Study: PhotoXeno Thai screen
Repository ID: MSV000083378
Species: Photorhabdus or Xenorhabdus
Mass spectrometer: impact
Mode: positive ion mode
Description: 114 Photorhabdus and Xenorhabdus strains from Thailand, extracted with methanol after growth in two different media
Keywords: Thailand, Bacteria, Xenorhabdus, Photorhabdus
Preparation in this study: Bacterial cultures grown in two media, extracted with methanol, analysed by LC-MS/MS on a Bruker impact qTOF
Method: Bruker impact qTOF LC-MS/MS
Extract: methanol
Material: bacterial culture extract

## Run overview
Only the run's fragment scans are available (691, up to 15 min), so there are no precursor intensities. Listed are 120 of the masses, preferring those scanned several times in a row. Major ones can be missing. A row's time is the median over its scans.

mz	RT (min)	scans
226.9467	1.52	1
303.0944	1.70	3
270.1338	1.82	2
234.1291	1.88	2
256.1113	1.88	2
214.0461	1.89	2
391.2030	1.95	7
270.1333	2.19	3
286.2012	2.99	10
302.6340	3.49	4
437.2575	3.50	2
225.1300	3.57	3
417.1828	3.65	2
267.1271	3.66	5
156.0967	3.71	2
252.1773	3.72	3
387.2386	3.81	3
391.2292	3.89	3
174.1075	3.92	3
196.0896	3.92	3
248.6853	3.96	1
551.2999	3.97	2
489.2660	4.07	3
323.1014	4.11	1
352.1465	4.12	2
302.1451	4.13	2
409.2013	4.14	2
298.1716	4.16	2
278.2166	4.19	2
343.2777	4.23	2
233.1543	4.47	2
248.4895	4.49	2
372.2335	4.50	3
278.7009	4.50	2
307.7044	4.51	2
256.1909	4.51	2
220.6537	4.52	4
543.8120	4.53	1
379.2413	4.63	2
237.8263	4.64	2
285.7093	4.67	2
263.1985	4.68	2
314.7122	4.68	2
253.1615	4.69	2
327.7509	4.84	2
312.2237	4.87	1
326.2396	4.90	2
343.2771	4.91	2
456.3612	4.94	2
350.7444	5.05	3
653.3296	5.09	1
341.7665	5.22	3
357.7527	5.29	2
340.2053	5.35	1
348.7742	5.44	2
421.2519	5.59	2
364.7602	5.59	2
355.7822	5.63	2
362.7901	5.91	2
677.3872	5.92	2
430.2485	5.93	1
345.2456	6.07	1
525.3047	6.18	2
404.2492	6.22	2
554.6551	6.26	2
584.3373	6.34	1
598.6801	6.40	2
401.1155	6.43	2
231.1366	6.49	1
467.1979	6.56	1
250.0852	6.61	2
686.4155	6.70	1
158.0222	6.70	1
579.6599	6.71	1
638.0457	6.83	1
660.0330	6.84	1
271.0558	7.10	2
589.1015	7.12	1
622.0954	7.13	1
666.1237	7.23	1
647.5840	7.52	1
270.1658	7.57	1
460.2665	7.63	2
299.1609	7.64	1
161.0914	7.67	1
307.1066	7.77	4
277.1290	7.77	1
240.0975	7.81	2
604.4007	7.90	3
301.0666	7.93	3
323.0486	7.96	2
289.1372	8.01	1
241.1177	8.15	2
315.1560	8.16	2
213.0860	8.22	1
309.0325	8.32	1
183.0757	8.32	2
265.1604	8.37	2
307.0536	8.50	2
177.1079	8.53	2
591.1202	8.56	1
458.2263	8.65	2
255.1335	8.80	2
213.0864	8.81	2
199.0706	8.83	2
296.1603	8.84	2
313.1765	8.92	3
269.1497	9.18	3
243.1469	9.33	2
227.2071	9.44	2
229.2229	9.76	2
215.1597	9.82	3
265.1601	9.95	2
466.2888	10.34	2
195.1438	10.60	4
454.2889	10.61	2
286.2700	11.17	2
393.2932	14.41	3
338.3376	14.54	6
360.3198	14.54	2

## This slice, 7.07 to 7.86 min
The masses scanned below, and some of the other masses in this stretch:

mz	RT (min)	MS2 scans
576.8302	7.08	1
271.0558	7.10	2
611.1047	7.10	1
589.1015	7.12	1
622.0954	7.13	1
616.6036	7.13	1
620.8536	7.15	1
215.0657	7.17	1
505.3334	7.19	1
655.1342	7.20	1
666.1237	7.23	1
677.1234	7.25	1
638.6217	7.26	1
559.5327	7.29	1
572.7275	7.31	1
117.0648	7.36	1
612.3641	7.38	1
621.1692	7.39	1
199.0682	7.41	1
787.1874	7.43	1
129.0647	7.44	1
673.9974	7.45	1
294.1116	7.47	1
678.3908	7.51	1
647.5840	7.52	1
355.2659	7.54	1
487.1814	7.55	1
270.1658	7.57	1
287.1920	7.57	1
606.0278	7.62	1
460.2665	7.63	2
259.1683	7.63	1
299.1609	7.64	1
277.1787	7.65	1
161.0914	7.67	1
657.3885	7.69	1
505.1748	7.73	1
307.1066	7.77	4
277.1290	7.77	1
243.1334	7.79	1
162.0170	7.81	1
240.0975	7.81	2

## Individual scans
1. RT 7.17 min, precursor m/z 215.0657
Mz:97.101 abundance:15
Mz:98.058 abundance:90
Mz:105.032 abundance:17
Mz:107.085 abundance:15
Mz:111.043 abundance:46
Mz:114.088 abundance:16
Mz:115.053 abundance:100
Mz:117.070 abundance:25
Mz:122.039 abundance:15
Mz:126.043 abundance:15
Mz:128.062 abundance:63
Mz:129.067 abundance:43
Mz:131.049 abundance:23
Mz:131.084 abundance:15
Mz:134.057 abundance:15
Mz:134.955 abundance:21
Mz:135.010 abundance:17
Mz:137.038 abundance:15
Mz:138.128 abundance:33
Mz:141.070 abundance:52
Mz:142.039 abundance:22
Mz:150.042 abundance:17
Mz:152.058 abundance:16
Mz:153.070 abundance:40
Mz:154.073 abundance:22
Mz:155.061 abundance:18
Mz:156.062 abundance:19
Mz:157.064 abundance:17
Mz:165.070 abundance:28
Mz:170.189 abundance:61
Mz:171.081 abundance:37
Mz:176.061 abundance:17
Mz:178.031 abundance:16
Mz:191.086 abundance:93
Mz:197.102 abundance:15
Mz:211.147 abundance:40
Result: Neutral losses: C3H2O3 to 129.067. Low-mass fragments fit 107.085 C8H11+.

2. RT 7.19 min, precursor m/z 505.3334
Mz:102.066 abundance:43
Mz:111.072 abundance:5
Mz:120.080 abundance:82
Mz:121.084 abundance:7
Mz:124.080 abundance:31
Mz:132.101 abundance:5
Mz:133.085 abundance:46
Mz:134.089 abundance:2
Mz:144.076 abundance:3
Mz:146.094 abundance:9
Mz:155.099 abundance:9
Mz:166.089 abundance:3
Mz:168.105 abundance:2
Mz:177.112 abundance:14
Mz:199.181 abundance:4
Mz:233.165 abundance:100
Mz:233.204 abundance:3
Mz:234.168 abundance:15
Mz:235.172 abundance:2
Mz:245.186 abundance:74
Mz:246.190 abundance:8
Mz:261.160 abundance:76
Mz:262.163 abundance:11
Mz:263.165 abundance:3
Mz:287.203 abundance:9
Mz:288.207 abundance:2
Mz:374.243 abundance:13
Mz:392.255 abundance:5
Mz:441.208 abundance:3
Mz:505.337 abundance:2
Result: [M+H]+ of C27H44N4O5; a weak lead is CC(C)CC(N)C(=O)NC(CC(C)C)C(=O)NC(Cc1ccccc1)C(=O)NC(CC(C)C)C(=O)O or something close to it.
Peak assignments:
102.066 = C3H8N3O+
120.080 = C8H10N+
132.101 = C6H14NO2+
146.094 = C10H12N+
199.181 = C11H23N2O+
233.165 = C14H21N2O+
287.203 = C13H27N4O3+
505.337 = C27H45N4O5+ precursor

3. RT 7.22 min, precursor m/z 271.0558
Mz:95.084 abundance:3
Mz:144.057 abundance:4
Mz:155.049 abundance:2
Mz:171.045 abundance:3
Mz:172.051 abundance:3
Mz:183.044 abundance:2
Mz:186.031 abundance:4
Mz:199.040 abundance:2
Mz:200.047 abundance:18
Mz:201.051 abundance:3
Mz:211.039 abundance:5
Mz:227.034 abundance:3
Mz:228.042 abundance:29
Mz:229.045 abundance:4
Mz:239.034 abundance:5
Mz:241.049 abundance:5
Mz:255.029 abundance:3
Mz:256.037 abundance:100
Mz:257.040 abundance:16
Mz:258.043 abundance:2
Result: Tentative composition C15H11O5+. A better scan would help confirm this.
Peak assignments:
211.039 = C13H7O3+ (C2H4O2 lost)
241.049 = C14H9O4+ (CH2O lost)

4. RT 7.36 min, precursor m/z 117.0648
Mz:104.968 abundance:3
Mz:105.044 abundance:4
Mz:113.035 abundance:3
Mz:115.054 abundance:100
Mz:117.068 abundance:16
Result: Tentative composition C4H9N2O2+. Much of the strong signal is not assigned to this ion.

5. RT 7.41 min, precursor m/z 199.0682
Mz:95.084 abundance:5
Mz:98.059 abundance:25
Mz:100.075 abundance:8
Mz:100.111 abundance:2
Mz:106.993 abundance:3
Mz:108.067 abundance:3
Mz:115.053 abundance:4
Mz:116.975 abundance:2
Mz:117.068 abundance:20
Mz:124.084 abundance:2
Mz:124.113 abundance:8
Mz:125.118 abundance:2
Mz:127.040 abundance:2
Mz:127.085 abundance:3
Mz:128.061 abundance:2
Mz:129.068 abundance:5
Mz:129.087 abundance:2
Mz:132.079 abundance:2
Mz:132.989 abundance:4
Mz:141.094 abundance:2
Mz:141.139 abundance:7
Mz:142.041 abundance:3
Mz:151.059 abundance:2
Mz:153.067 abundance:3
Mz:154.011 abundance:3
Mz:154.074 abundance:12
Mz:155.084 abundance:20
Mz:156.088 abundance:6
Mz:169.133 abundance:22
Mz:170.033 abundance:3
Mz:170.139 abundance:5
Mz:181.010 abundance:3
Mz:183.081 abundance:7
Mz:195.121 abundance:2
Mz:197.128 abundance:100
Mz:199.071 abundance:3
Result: Unassigned.

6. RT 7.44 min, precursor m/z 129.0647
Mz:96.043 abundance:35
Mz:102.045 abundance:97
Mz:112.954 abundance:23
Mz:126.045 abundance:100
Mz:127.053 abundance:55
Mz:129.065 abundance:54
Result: Tentative composition C5H9N2O2+.

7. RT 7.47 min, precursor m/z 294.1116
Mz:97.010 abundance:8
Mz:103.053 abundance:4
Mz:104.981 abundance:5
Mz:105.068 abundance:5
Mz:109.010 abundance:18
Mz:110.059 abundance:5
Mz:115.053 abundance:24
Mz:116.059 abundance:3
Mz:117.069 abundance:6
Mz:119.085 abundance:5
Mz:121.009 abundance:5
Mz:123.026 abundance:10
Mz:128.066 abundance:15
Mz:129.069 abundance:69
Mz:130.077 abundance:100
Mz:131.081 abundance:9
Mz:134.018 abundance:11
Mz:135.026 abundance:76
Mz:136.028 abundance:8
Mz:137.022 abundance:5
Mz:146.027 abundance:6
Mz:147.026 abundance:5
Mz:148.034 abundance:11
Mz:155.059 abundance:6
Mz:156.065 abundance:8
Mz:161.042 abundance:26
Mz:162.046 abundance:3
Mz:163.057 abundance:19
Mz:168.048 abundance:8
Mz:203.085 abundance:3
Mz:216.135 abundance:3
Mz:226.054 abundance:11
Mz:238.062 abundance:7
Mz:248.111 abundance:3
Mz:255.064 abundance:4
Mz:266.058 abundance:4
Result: Tentative formulas, best first: C15H20NO3S+ 0.10.

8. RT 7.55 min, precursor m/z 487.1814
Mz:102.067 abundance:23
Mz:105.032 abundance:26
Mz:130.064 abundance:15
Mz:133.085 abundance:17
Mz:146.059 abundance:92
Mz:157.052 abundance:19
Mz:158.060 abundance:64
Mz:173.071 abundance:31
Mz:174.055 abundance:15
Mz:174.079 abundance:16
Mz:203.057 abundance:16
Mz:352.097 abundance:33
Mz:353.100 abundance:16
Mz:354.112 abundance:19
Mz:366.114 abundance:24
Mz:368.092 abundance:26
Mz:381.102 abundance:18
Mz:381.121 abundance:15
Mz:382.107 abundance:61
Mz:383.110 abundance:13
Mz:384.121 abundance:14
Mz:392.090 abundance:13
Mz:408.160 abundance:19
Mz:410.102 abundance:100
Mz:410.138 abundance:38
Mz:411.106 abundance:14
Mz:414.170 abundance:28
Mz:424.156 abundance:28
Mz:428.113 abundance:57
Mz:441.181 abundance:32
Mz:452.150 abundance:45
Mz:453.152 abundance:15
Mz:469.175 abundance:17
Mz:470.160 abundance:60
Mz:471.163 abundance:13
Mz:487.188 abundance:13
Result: Likely formula C28H26N2O6 ([M+H]+, ion C28H27N2O6+).
Peak assignments:
105.032 = C7H5O+
130.064 = C9H8N+
146.059 = C9H8NO+
158.060 = C10H8NO+
173.071 = C10H9N2O+
174.055 = C10H8NO2+
352.097 = C23H14NO3+
354.112 = C23H16NO3+
381.102 = C20H17N2O6+
381.121 = C24H17N2O3+
382.107 = C24H16NO4+
384.121 = C24H18NO4+
392.090 = C25H14NO4+
408.160 = C27H22NO3+ (CH5NO3 lost)
410.102 = C25H16NO5+
410.138 = C26H20NO4+ (C2H7NO2 lost)
414.170 = C26H24NO4+ (C2H3NO2 lost)
424.156 = C27H22NO4+ (CH5NO2 lost)
428.113 = C25H18NO6+ (C3H9N lost)
441.181 = C27H25N2O4+ (CH2O2 lost)
452.150 = C28H22NO5+ (H2O + NH3 lost)
469.175 = C28H25N2O5+ (H2O lost)
470.160 = C28H24NO6+ (NH3 lost)
487.188 = C28H27N2O6+ precursor

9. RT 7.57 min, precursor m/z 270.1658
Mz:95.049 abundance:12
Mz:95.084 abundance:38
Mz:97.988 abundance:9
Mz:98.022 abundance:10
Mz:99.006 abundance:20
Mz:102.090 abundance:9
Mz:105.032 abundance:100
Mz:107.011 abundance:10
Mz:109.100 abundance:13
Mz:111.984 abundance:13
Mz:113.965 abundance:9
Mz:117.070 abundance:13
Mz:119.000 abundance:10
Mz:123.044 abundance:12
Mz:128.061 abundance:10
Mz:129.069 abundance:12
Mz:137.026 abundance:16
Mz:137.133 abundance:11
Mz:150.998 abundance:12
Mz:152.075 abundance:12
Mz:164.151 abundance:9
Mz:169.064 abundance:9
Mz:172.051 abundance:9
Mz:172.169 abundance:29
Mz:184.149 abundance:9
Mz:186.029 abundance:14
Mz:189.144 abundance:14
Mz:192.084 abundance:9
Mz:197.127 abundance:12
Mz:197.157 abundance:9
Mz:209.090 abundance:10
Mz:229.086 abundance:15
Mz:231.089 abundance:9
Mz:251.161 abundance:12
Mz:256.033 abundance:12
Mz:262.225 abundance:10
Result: Low-mass fragments fit 137.133 C10H17+. Tentative formulas, best first: C14H24NO4+ 0.12.

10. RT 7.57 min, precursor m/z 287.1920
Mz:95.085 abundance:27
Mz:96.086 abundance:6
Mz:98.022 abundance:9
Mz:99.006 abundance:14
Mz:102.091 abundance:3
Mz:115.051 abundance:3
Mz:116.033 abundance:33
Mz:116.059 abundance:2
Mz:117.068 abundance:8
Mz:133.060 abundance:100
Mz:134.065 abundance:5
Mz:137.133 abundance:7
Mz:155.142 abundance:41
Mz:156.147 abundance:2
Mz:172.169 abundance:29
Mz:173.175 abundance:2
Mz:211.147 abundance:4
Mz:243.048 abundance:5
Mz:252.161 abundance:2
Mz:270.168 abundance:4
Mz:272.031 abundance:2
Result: Tentative formulas, best first: C14H27N2O4+ 0.58. Top candidate: [M+H]+ of C14H26N2O4. Assuming C14H27N2O4+: fragments: 270.168 C14H24NO4+, 172.169 C10H22NO+, 155.142 C10H19O+, 137.133 C10H17+, 133.060 C4H9N2O3+, 117.068 C9H9+, 116.033 C4H6NO3+, 99.006 C4H3O3+, 98.022 C4H4NO2+, 95.085 C7H11+.

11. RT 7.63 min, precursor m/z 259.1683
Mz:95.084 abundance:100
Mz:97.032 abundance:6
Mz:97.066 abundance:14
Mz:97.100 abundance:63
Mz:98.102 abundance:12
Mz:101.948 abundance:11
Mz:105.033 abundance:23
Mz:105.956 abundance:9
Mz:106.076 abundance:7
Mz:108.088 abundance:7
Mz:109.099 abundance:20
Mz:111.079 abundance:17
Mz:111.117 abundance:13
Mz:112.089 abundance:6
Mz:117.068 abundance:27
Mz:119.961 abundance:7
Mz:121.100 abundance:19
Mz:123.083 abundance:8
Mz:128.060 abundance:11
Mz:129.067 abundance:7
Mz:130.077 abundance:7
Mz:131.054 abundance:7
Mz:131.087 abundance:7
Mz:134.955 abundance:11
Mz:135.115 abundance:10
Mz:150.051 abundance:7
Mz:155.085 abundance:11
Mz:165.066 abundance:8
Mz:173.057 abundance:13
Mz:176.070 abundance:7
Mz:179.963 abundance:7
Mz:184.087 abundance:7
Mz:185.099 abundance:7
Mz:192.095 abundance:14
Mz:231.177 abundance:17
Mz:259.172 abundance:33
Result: Tentative composition C17H23O2+.
Chance of each structure for C17H22O2 [M+H]+:
3,7-dimethylocta-1,6-dien-3-yl benzoate, C=CC(C)(CCC=C(C)C)OC(=O)c1ccccc1: 0.46
something else: 0.54
Peak assignments:
95.084 = C7H11+
97.066 = C6H9O+
97.100 = C7H13+
105.033 = C7H5O+
109.099 = C8H13+
111.079 = C7H11O+
111.117 = C8H15+
117.068 = C9H9+
121.100 = C9H13+
129.067 = C10H9+
131.087 = C10H11+
135.115 = C10H15+
155.085 = C12H11+
173.057 = C11H9O2+ (C6H14 lost)

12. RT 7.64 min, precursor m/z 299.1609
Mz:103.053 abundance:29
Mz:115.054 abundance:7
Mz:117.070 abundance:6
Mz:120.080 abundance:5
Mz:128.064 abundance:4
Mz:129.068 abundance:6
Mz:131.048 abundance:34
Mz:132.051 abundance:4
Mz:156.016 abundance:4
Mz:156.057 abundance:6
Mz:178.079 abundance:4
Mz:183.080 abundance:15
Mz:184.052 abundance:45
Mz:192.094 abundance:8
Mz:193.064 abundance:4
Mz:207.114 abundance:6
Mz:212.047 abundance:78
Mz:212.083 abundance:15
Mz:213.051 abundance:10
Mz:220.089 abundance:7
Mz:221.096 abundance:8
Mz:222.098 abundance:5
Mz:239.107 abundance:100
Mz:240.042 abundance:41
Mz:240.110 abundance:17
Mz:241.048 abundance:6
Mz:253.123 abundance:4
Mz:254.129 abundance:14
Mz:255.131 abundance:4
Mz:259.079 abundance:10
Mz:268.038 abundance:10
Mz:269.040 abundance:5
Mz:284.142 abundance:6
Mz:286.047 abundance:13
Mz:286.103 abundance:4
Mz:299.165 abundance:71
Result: Likely calcium adduct ion: CaC13H27N2O3+.

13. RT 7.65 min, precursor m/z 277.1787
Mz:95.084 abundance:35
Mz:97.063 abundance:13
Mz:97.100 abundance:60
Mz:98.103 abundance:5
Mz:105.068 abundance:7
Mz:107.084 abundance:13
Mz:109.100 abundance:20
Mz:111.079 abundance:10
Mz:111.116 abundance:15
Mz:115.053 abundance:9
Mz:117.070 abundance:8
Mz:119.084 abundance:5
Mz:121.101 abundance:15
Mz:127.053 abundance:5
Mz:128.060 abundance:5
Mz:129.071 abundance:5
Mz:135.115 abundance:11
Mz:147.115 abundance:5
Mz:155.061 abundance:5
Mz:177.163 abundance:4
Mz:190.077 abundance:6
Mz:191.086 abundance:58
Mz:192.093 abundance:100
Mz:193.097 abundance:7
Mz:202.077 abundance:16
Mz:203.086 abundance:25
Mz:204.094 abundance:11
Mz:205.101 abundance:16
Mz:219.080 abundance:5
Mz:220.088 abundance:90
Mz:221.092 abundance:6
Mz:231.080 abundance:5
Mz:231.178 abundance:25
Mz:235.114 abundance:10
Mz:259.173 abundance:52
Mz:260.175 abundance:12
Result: Ion formula C14H29O3S+; adduct and structure open. A better scan would help confirm this. Much of the strong signal is not assigned to this ion.

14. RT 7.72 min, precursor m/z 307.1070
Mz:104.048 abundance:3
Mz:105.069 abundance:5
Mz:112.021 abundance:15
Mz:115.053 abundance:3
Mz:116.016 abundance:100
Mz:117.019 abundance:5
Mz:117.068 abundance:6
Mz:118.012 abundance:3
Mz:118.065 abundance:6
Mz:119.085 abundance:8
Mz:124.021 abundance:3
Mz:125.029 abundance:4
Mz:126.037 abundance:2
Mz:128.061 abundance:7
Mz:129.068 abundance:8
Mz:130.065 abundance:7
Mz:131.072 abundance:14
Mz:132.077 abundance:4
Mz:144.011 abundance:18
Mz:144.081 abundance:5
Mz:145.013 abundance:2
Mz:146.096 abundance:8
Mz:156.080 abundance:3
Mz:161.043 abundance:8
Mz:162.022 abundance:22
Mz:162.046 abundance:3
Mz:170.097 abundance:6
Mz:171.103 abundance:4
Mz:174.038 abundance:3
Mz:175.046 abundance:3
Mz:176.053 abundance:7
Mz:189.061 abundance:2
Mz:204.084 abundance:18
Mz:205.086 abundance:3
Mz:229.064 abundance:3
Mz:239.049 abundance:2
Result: Tentative formulas, best first: C15H19N2O3S+ 0.09.

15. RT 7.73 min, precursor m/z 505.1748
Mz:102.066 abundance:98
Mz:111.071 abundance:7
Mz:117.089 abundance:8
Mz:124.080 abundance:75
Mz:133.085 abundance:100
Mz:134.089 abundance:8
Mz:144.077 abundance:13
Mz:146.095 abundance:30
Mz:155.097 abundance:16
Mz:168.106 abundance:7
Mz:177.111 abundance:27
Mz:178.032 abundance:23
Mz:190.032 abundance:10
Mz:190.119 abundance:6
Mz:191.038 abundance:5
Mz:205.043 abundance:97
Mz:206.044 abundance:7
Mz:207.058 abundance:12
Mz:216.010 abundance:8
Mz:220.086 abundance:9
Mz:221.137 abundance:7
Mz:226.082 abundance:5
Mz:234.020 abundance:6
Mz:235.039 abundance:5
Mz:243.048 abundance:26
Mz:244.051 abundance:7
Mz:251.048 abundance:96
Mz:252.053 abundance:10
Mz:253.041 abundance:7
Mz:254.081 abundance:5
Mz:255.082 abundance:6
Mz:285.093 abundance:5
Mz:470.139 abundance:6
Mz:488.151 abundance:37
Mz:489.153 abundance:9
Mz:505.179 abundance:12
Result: Likely formula C28H28N2O5S ([M+H]+, ion C28H29N2O5S+). A better scan would help confirm this.
Peak assignments:
117.089 = C6H13O2+
146.095 = C10H12N+
178.032 = C9H8NOS+
190.032 = C10H8NOS+
205.043 = C10H9N2OS+
207.058 = C10H11N2OS+
216.010 = C11H6NO2S+
234.020 = C11H8NO3S+
243.048 = C14H11O2S+
253.041 = C14H9N2OS+
285.093 = C17H17O2S+
470.139 = C28H24NO4S+ (H2O + NH3 lost)
488.151 = C28H26NO5S+ (NH3 lost)
505.179 = C28H29N2O5S+ precursor

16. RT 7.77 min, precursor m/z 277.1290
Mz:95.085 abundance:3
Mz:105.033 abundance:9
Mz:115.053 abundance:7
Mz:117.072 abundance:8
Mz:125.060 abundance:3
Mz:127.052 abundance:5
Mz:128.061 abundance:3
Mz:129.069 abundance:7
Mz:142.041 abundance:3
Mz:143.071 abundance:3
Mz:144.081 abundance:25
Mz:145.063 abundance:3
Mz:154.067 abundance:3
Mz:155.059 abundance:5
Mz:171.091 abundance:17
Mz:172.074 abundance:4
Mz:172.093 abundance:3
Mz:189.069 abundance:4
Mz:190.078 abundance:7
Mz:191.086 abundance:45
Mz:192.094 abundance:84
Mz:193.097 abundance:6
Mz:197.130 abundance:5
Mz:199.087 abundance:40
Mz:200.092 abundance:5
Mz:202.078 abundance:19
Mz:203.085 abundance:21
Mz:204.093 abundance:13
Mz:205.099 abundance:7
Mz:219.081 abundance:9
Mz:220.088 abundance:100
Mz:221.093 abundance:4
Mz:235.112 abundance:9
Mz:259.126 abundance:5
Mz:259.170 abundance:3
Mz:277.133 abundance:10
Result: Likely calcium adduct ion: CaC11H25O5+.

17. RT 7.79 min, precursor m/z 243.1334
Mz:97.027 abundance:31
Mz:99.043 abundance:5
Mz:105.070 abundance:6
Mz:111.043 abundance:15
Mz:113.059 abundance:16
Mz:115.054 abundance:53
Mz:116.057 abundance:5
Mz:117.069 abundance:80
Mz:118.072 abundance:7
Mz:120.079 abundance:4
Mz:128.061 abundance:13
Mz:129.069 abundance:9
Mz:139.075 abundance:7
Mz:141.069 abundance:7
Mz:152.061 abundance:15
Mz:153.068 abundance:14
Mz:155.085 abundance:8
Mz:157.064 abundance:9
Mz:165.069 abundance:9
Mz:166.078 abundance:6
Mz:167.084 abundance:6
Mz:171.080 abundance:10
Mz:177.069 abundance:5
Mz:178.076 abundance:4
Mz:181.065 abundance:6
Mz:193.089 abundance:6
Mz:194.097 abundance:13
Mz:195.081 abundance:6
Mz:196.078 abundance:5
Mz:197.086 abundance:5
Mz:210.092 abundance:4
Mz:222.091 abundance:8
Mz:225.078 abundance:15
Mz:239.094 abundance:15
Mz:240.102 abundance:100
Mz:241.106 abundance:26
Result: Tentative composition C16H19O2+. A better scan would help confirm this.
Peak assignments:
97.027 = C5H5O2+
99.043 = C5H7O2+
105.070 = C8H9+
111.043 = C6H7O2+
113.059 = C6H9O2+
115.054 = C9H7+
117.069 = C9H9+
129.069 = C10H9+
139.075 = C8H11O2+
141.069 = C11H9+
153.068 = C12H9+ (C4H10O2 lost)
155.085 = C12H11+ (C4H8O2 lost)
157.064 = C11H9O+ (C5H10O lost)
165.069 = C13H9+
167.084 = C13H11+ (C3H8O2 lost)
171.080 = C12H11O+ (C4H8O lost)
177.069 = C14H9+
181.065 = C13H9O+
195.081 = C14H11O+

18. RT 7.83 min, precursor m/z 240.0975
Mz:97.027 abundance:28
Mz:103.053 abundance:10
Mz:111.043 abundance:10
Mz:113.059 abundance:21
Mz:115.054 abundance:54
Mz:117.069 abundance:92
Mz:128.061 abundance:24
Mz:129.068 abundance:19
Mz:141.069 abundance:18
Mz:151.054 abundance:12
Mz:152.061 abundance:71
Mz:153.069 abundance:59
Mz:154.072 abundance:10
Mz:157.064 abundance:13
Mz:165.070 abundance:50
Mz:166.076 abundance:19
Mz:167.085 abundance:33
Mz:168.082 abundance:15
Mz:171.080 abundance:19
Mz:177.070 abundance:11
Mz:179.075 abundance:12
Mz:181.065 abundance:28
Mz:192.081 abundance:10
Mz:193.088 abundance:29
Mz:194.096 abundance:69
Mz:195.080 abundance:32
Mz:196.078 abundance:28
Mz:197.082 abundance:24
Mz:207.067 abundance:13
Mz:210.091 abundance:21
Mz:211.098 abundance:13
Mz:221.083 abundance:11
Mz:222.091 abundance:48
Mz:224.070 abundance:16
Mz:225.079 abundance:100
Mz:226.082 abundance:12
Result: Tentative composition C15H14NO2+.
Peak assignments:
97.027 = C5H5O2+
103.053 = C8H7+
111.043 = C6H7O2+
113.059 = C6H9O2+
115.054 = C9H7+
117.069 = C9H9+
129.068 = C10H9+
141.069 = C11H9+ (C4H5NO2 lost)
151.054 = C12H7+ (C3H7NO2 lost)
153.069 = C12H9+ (C3H5NO2 lost)
157.064 = C11H9O+ (C4H5NO lost)
165.070 = C13H9+ (C2H5NO2 lost)
167.085 = C13H11+ (C2H3NO2 lost)
171.080 = C12H11O+ (C3H3NO lost)
177.070 = C14H9+ (CH5NO2 lost)
181.065 = C13H9O+ (C2H5NO lost)
192.081 = C14H10N+ (CH4O2 lost)
194.096 = C14H12N+ (CH2O2 lost)
195.080 = C14H11O+ (CH3NO lost)
210.091 = C14H12NO+ (CH2O lost)
222.091 = C15H12NO+ (H2O lost)
224.070 = C14H10NO2+ (CH4 lost)

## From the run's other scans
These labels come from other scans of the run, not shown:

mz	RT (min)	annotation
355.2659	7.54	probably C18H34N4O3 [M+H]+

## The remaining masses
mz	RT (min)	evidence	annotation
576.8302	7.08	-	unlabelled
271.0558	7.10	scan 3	tentatively C15H11O5+
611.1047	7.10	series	likely a PEG-type polymer or detergent, one of a series 44.026 Da apart in neutral mass
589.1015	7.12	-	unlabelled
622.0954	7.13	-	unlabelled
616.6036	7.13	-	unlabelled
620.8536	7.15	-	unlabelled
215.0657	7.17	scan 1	unlabelled
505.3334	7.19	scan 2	tentatively CC(C)CC(N)C(=O)NC(CC(C)C)C(=O)NC(Cc1ccccc1)C(=O)NC(CC(C)C)C(=O)O or an isomer, C27H44N4O5 [M+H]+
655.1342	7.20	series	likely a PEG-type polymer or detergent, one of a series 44.026 Da apart in neutral mass
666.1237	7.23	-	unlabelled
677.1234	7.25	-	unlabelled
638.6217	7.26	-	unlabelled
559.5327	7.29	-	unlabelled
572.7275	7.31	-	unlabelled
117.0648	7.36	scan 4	tentatively C4H9N2O2+ (the spectrum may be mixed)
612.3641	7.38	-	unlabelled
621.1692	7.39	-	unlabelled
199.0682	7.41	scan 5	unlabelled
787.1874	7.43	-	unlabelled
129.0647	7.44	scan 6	tentatively C5H9N2O2+
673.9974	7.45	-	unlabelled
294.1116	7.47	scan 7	unlabelled
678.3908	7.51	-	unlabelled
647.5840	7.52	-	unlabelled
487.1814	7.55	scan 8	probably C28H26N2O6 [M+H]+
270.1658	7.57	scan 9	unlabelled
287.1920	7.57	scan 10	unlabelled
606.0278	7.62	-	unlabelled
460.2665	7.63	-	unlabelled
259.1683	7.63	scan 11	tentatively C17H23O2+
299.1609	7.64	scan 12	probably a calcium adduct ion
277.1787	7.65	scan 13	probably C14H29O3S+ (the spectrum may be mixed)
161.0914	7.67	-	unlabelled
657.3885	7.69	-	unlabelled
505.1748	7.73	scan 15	probably C28H28N2O5S [M+H]+
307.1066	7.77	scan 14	unlabelled
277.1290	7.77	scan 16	probably a calcium adduct ion
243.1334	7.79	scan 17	tentatively C16H19O2+
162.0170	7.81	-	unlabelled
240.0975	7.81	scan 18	tentatively C15H14NO2+